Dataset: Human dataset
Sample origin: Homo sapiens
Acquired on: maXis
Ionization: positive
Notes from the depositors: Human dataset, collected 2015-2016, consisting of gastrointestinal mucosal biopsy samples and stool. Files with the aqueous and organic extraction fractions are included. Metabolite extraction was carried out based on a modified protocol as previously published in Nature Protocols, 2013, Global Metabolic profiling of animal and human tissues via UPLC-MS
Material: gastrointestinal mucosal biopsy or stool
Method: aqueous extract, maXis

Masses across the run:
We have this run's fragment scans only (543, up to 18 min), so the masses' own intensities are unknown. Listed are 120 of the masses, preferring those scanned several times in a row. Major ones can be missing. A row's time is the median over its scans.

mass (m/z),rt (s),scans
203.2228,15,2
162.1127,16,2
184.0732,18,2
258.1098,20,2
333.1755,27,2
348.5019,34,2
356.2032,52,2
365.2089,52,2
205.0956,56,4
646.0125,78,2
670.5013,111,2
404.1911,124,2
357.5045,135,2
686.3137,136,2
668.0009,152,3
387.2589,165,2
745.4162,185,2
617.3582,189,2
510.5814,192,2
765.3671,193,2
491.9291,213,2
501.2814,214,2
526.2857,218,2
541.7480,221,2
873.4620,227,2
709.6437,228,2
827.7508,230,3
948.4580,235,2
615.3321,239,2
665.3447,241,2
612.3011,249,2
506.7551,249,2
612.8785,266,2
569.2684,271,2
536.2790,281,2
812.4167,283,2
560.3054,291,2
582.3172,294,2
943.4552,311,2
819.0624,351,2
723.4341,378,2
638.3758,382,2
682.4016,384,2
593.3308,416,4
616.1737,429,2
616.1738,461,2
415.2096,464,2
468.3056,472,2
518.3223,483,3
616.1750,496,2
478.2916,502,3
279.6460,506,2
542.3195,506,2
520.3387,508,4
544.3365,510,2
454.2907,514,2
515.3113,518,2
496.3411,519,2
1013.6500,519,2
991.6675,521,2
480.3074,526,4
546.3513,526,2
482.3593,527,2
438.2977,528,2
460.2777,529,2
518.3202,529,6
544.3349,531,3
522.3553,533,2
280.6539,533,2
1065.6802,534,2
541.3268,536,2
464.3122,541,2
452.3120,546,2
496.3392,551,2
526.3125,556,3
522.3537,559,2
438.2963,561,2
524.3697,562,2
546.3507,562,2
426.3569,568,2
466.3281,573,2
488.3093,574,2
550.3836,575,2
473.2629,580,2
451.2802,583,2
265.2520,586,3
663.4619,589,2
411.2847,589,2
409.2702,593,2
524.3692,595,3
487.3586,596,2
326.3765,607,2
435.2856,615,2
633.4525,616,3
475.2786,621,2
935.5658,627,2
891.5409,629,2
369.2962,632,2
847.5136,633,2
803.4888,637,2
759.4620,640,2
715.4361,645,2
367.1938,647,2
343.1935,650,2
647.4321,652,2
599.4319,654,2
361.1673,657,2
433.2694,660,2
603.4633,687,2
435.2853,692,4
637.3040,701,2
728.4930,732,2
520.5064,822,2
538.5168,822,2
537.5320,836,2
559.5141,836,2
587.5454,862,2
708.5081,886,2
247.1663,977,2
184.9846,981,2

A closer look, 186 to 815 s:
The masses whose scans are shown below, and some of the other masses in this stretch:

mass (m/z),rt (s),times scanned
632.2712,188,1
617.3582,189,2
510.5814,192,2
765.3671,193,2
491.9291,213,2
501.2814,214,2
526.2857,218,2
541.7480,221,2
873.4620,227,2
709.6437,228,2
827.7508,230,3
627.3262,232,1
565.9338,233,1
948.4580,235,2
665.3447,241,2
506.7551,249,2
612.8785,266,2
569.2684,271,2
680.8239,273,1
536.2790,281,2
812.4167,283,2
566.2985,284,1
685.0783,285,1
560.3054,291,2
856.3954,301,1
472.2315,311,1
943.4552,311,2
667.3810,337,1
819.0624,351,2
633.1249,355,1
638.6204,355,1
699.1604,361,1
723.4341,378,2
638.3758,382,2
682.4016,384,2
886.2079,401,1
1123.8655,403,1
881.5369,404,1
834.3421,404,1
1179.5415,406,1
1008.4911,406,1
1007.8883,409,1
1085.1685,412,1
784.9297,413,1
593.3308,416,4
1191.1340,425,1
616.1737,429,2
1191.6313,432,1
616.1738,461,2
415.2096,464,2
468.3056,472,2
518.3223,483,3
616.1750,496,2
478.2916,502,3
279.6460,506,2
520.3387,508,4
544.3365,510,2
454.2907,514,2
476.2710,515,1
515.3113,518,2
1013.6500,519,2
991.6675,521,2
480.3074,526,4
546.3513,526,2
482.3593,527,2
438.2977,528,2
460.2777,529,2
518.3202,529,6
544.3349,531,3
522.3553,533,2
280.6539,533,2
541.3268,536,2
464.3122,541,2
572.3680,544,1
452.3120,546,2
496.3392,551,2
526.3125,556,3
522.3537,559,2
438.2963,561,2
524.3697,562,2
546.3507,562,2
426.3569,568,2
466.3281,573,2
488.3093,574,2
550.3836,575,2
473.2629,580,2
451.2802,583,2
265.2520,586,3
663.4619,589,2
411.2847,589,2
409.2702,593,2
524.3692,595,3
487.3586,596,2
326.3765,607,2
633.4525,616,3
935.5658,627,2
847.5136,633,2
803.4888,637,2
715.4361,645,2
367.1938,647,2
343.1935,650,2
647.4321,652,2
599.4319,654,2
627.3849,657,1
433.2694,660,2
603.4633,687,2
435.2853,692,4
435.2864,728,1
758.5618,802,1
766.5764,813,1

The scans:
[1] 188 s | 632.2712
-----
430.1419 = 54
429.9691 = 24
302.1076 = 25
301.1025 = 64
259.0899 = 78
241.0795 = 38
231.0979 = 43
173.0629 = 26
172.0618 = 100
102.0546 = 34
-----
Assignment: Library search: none. No confident formula. Low-mass fragments fit 102.0546 C4H8NO2+.

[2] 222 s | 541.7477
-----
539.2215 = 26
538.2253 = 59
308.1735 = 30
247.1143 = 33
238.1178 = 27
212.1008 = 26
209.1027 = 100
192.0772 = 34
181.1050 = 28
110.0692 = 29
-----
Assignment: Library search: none. No confident formula.

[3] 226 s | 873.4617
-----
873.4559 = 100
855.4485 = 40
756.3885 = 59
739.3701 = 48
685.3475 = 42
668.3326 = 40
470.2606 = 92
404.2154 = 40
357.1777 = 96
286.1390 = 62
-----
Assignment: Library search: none. No confident formula. Mass differences fit H2O to 855.4485.

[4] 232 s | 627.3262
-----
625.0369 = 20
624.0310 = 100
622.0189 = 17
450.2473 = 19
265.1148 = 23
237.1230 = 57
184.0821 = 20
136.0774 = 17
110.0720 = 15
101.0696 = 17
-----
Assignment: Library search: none. No confident formula. Low-mass fragments fit 101.0696 C4H9N2O+.

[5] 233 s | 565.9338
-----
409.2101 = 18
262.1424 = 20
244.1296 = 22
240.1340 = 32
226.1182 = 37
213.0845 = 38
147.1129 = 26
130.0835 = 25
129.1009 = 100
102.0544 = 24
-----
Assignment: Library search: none. No confident formula. Low-mass fragments fit 102.0544 C4H8NO2+.

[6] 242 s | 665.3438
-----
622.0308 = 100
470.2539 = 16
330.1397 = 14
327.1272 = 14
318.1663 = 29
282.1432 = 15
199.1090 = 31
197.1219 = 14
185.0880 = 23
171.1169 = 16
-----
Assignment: Best ion formula, uncertain: C31H49N6O10+. A better scan would help confirm this. (p = 0.66).
Peak formulas, by exact mass:
- 318.1663 = C13H24N3O6+
- 282.1432 = C13H20N3O4+
- 171.1169 = C13H15+

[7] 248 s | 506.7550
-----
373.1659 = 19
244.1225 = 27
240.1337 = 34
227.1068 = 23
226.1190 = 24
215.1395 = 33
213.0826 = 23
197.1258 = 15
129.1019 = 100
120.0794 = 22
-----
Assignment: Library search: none. No confident formula.

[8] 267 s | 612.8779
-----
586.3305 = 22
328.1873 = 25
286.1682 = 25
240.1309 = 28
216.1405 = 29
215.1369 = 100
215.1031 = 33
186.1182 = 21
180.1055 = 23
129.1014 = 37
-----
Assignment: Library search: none. No confident formula.

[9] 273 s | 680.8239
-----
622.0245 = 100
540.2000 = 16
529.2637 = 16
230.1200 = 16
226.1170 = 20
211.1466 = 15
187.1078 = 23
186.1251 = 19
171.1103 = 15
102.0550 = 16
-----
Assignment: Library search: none. No confident formula. Low-mass fragments fit 102.0550 C4H8NO2+.

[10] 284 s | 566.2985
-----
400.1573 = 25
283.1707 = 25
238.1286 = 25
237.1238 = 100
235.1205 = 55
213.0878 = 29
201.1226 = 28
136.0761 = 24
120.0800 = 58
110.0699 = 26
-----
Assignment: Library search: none. No confident formula. Low-mass fragments fit 136.0761 C8H10NO+. Often a marker: 136.0761 (tyrosine immonium); isomers are possible.

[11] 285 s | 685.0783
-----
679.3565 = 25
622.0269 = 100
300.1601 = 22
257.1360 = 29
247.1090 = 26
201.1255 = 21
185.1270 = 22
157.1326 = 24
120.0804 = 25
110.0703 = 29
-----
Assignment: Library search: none. No confident formula. Low-mass fragments fit 120.0804 C8H10N+. Often a marker: 120.0804 (phenylalanine immonium); isomers are possible.

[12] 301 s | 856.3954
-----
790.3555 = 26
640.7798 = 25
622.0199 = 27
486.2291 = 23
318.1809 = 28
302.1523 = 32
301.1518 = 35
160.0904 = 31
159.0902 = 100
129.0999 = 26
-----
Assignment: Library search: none. No confident formula.

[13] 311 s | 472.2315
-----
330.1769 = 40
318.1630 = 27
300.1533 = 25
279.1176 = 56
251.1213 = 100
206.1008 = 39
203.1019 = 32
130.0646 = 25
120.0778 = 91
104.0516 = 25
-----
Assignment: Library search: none. No confident formula. Low-mass fragments fit 130.0646 C9H8N+. Often a marker: 130.0646 (indole methylene); isomers are possible.

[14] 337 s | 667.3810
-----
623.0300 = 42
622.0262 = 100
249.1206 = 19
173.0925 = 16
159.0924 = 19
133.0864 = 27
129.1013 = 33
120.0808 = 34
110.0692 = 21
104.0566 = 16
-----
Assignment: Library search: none. No confident formula. Low-mass fragments fit 120.0808 C8H10N+. Often a marker: 120.0808 (phenylalanine immonium); isomers are possible.

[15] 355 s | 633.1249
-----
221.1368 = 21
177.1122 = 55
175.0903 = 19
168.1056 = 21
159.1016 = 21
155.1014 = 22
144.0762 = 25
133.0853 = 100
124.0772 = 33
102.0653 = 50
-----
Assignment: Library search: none. No confident formula.

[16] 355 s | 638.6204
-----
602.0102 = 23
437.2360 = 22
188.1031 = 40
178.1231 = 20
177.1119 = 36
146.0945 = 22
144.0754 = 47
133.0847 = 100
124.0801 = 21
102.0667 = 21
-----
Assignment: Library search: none. No confident formula. Low-mass fragments fit 144.0754 C5H10N3O2+.

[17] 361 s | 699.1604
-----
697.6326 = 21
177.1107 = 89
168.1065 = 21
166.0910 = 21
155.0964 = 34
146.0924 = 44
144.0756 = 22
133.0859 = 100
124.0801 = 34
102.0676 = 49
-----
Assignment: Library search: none. No confident formula. Low-mass fragments fit 144.0756 C5H10N3O2+.

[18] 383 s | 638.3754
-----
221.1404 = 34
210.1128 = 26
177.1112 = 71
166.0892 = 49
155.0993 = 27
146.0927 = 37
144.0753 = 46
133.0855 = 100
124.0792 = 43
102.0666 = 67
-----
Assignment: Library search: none. No confident formula. Low-mass fragments fit 144.0753 C5H10N3O2+.

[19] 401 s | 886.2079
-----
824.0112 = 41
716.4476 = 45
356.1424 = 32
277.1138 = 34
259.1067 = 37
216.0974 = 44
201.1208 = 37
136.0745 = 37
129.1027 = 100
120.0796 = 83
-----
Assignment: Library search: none. No confident formula. Low-mass fragments fit 129.1027 C6H13N2O+.

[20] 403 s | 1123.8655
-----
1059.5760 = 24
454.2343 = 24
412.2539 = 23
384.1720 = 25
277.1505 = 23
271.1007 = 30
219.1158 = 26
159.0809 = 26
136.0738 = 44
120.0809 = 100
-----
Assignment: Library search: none. No confident formula. Low-mass fragments fit 120.0809 C8H10N+. Often a marker: 120.0809 (phenylalanine immonium); isomers are possible.

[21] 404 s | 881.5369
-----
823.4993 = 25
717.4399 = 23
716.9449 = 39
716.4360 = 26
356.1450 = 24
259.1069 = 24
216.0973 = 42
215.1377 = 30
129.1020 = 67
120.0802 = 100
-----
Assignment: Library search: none. No confident formula. Low-mass fragments fit 120.0802 C8H10N+. Often a marker: 120.0802 (phenylalanine immonium); isomers are possible.

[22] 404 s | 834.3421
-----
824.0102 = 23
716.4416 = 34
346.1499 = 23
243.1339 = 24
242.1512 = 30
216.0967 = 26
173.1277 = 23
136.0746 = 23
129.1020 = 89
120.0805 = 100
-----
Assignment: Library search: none. No confident formula. Low-mass fragments fit 120.0805 C8H10N+. Often a marker: 120.0805 (phenylalanine immonium); isomers are possible.

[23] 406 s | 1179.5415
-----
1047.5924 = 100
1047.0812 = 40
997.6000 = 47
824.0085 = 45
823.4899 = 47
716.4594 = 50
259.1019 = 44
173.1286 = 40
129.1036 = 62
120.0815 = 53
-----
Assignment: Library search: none. No confident formula. Low-mass fragments fit 120.0815 C8H10N+. Often a marker: 120.0815 (phenylalanine immonium); isomers are possible.

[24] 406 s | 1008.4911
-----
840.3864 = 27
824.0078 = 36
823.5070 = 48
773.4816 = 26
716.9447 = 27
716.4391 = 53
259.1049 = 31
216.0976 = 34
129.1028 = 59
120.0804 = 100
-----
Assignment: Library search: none. No confident formula. Low-mass fragments fit 129.1028 C6H13N2O+, 120.0804 C8H10N+. Often a marker: 120.0804 (phenylalanine immonium); isomers are possible.

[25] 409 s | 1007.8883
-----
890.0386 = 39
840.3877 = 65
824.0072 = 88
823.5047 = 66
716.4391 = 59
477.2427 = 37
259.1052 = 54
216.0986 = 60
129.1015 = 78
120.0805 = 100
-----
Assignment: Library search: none. No confident formula. Low-mass fragments fit 120.0805 C8H10N+. Often a marker: 120.0805 (phenylalanine immonium); isomers are possible.

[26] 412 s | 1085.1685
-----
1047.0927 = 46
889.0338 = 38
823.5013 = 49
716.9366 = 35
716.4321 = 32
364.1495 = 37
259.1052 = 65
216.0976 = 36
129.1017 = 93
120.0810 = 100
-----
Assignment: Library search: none. No confident formula. Low-mass fragments fit 120.0810 C8H10N+. Often a marker: 120.0810 (phenylalanine immonium); isomers are possible.

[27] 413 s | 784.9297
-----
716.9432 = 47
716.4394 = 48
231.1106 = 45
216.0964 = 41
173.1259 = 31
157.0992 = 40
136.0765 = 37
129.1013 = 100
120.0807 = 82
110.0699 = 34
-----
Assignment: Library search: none. No confident formula. Low-mass fragments fit 136.0765 C8H10NO+, 120.0807 C8H10N+. Often a marker: 136.0765 (tyrosine immonium), 120.0807 (phenylalanine immonium); isomers are possible.

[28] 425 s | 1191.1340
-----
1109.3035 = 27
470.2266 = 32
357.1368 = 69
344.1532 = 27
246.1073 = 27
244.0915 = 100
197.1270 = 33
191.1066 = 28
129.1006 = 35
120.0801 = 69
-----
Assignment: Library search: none. No confident formula. Low-mass fragments fit 120.0801 C8H10N+. Often a marker: 120.0801 (phenylalanine immonium); isomers are possible.

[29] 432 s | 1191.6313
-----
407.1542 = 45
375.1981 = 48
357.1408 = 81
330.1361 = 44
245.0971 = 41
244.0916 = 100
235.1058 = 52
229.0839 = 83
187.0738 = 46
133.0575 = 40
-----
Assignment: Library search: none. No confident formula.

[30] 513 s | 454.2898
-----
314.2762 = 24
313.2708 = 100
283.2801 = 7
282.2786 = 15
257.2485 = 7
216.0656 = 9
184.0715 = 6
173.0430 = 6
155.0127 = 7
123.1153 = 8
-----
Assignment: Ion formula C21H45NO7P+; adduct and structure open. (p = 1.00). Likely class: Glycerophospholipids.
Peak formulas, by exact mass:
- 313.2708 = C19H37O3+
- 282.2786 = C18H36NO+
- 257.2485 = C16H33O2+
- 184.0715 = C5H15NO4P+
- 123.1153 = C9H15+

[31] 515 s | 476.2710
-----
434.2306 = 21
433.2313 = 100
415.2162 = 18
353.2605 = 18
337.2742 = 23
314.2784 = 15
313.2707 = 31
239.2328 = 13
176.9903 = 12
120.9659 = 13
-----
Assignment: A weak lead: LPE 16:0, C21H44NO7P, [M+Na]+. (p = 0.53).
Peak formulas, by exact mass:
- 433.2313 = C19H39NaO7P+ (C2H5N lost)
- 313.2707 = C19H37O3+

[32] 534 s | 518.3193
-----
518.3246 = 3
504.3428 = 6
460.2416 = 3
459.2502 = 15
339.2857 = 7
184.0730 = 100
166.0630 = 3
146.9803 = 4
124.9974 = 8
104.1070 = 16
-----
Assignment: Ion formula C24H50NNaO7P+; adduct and structure open. (p = 1.00). Likely class: Glycerophospholipids.
Peak formulas, by exact mass:
- 518.3246 = C24H50NNaO7P+ precursor
- 459.2502 = C21H41NaO7P+ (C3H9N lost)
- 104.1070 = C5H14NO+

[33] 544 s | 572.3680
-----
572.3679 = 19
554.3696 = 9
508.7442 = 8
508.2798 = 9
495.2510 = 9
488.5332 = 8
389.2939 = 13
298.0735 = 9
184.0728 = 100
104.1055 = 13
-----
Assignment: lysophosphatidylcholine; LPC 22:4; C30H54NO7P; [M+H]+.
Peak formulas, by exact mass:
- 572.3679 = C30H55NO7P+ precursor
- 184.0728 = C5H15NO4P+
- 104.1055 = C5H14NO+

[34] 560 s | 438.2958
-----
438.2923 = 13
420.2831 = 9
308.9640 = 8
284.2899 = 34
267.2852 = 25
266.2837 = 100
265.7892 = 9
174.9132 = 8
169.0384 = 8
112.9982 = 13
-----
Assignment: A weak lead: LPE O-16:1, C21H44NO6P, [M+H]+. (p = 0.66).
Peak formulas, by exact mass:
- 438.2923 = C21H45NO6P+ precursor
- 420.2831 = C21H43NO5P+ (H2O lost)
- 266.2837 = C18H36N+
- 112.9982 = CH6O4P+

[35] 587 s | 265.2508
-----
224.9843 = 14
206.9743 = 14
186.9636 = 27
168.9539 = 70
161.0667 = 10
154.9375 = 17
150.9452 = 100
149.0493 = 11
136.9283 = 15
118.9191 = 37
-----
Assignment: Best ion formula, uncertain: C18H33O+. A better scan would help confirm this. Some main peaks are unassigned, so the spectrum may be mixed.

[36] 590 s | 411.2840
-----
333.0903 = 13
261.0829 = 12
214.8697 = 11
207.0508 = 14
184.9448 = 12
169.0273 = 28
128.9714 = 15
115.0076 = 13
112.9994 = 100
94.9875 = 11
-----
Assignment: Best ion formula, uncertain: C20H44O6P+. A better scan would help confirm this. Some main peaks are unassigned, so the spectrum may be mixed.

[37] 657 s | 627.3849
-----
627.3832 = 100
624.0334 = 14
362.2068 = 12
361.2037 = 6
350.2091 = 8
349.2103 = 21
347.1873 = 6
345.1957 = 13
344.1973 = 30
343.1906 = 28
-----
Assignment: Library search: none. No confident formula.

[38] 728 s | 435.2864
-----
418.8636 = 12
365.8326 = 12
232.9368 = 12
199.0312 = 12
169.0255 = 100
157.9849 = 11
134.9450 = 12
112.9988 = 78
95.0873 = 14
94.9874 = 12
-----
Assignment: C22H44O6P+; most likely C22H43O6P as [M+H]+. No structure assigned. A better scan would help confirm this. (p = 0.82).
Peak formulas, by exact mass:
- 169.0255 = C4H10O5P+
- 112.9988 = CH6O4P+
Chance of each structure for C22H43O6P [M+H]+:
- CCCCCCCCC=CCCCCCCC=COCC(O)COP(=O)(O)OC (in silico), p=0.12
- not listed, p=0.88

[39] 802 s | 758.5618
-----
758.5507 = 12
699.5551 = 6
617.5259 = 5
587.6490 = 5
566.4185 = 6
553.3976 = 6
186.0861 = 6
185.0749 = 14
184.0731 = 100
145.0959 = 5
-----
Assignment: Best ion formula, uncertain: C42H81NO8P+. (p = 0.58).
Peak formulas, by exact mass:
- 617.5259 = C36H74O5P+
- 566.4185 = C29H61NO7P+
- 553.3976 = C32H58O5P+
- 184.0731 = C5H15NO4P+

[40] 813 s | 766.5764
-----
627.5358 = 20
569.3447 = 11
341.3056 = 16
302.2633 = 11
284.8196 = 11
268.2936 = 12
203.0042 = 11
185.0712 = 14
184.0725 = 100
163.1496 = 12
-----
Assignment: Level 3: PC O-36:5 | C44H80NO7P | [M+H]+. Sum composition; the individual chains are not resolved.
Peak formulas, by exact mass:
- 627.5358 = C41H71O4+
- 341.3056 = C21H41O3+
- 184.0725 = C5H15NO4P+

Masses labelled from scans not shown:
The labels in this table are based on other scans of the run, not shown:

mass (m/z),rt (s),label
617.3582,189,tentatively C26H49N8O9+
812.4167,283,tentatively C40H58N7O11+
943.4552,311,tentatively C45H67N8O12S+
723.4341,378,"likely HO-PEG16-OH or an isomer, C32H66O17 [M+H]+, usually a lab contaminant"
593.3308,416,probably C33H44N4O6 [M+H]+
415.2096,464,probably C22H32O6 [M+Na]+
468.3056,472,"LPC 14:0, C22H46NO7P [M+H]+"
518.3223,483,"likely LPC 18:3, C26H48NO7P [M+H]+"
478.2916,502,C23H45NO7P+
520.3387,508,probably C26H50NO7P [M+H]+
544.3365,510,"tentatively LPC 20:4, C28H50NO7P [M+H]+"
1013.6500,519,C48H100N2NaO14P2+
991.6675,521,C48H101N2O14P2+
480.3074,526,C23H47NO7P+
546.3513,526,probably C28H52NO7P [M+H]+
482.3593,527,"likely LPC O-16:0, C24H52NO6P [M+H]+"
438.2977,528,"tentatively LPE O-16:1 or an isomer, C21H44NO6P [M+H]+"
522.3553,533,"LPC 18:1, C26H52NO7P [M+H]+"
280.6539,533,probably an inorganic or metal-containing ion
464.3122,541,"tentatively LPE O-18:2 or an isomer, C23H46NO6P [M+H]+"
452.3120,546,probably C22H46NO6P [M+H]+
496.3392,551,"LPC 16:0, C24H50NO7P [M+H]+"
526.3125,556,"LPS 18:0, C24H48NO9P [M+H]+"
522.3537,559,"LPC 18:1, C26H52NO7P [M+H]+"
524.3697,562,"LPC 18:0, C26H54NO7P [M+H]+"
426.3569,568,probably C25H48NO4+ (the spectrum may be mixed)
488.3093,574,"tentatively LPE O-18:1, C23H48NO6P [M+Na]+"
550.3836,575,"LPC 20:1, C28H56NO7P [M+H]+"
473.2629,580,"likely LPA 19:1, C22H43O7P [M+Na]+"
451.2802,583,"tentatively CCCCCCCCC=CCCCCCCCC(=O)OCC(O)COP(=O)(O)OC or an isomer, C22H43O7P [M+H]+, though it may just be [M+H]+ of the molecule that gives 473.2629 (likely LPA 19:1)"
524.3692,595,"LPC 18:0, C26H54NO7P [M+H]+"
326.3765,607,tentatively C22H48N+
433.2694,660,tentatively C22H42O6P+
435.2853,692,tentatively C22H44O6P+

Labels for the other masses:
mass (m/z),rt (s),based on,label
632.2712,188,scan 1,unassigned
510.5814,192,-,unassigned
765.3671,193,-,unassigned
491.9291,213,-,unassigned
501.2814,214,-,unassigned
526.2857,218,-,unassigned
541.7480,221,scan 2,unassigned
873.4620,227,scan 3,unassigned
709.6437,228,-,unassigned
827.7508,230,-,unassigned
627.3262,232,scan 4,unassigned
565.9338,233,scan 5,unassigned
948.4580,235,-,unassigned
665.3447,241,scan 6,tentatively C31H49N6O10+
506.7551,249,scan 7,unassigned
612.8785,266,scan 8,unassigned
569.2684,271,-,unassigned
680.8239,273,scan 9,unassigned
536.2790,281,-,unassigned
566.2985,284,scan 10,unassigned
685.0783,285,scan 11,unassigned
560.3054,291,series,"probably a PEG-type polymer or detergent, one of a series 44.026 Da apart in neutral mass"
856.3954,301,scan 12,unassigned
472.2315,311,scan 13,unassigned
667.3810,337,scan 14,unassigned
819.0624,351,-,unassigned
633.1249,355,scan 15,unassigned
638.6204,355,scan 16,unassigned
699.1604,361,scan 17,unassigned
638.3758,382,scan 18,unassigned
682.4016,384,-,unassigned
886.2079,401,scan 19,unassigned
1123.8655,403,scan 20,unassigned
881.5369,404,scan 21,unassigned
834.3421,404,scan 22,unassigned
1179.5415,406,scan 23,unassigned
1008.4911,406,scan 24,unassigned
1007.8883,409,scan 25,unassigned
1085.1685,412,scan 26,unassigned
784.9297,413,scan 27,unassigned
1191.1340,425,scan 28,unassigned
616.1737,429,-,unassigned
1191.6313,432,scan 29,unassigned
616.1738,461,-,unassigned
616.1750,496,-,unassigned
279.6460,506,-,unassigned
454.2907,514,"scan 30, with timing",probably [M+H]+ of the molecule that gives 476.2710 (tentatively LPE 16:0)
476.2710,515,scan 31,"tentatively LPE 16:0, C21H44NO7P [M+Na]+"
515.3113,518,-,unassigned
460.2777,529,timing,probably [M+Na]+ of the molecule that gives 438.2977 (tentatively LPE O-16:1 or an isomer)
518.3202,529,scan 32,C24H50NNaO7P+
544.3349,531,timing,probably [M+Na]+ of the molecule that gives 522.3553 (LPC 18:1)
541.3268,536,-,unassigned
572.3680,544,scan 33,"LPC 22:4, C30H54NO7P [M+H]+"
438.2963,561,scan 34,"tentatively LPE O-16:1, C21H44NO6P [M+H]+"
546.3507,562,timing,probably [M+Na]+ of the molecule that gives 524.3697 (LPC 18:0)
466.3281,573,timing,probably [M+H]+ of the molecule that gives 488.3093 (tentatively LPE O-18:1)
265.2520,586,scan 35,tentatively C18H33O+ (the spectrum may be mixed)
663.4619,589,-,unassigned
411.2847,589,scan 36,tentatively C20H44O6P+ (the spectrum may be mixed)
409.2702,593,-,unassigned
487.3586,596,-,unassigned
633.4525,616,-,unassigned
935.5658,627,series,"probably a PEG-type polymer or detergent, one of a series 44.026 Da apart in neutral mass"
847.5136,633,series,"probably a PEG-type polymer or detergent, one of a series 44.026 Da apart in neutral mass"
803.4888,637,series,"probably a PEG-type polymer or detergent, one of a series 44.026 Da apart in neutral mass"
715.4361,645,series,"probably a PEG-type polymer or detergent, one of a series 44.026 Da apart in neutral mass"
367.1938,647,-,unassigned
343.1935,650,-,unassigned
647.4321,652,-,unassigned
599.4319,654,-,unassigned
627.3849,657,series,"probably a PEG-type polymer or detergent, one of a series 44.026 Da apart in neutral mass"
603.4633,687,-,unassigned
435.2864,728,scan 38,probably C22H43O6P [M+H]+
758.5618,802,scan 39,tentatively C42H81NO8P+
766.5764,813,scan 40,"PC O-36:5, C44H80NO7P [M+H]+"

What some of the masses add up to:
- At 515 s, 2 masses probably come from one molecule, tentatively LPE 16:0 (C21H44NO7P): 476.2710 [M+Na]+ and 454.2907 [M+H]+.
- At 528 s, 2 masses probably come from one molecule, tentatively LPE O-16:1 or an isomer (C21H44NO6P): 438.2977 [M+H]+ and 460.2777 [M+Na]+.
- At 533 s, 2 masses probably come from one molecule, LPC 18:1 (C26H52NO7P): 522.3553 [M+H]+ and 544.3349 [M+Na]+.
- At 562 s, 2 masses probably come from one molecule, LPC 18:0 (C26H54NO7P): 524.3697 [M+H]+ and 546.3507 [M+Na]+.
- At 574 s, 2 masses probably come from one molecule, tentatively LPE O-18:1 (C23H48NO6P): 488.3093 [M+Na]+ and 466.3281 [M+H]+.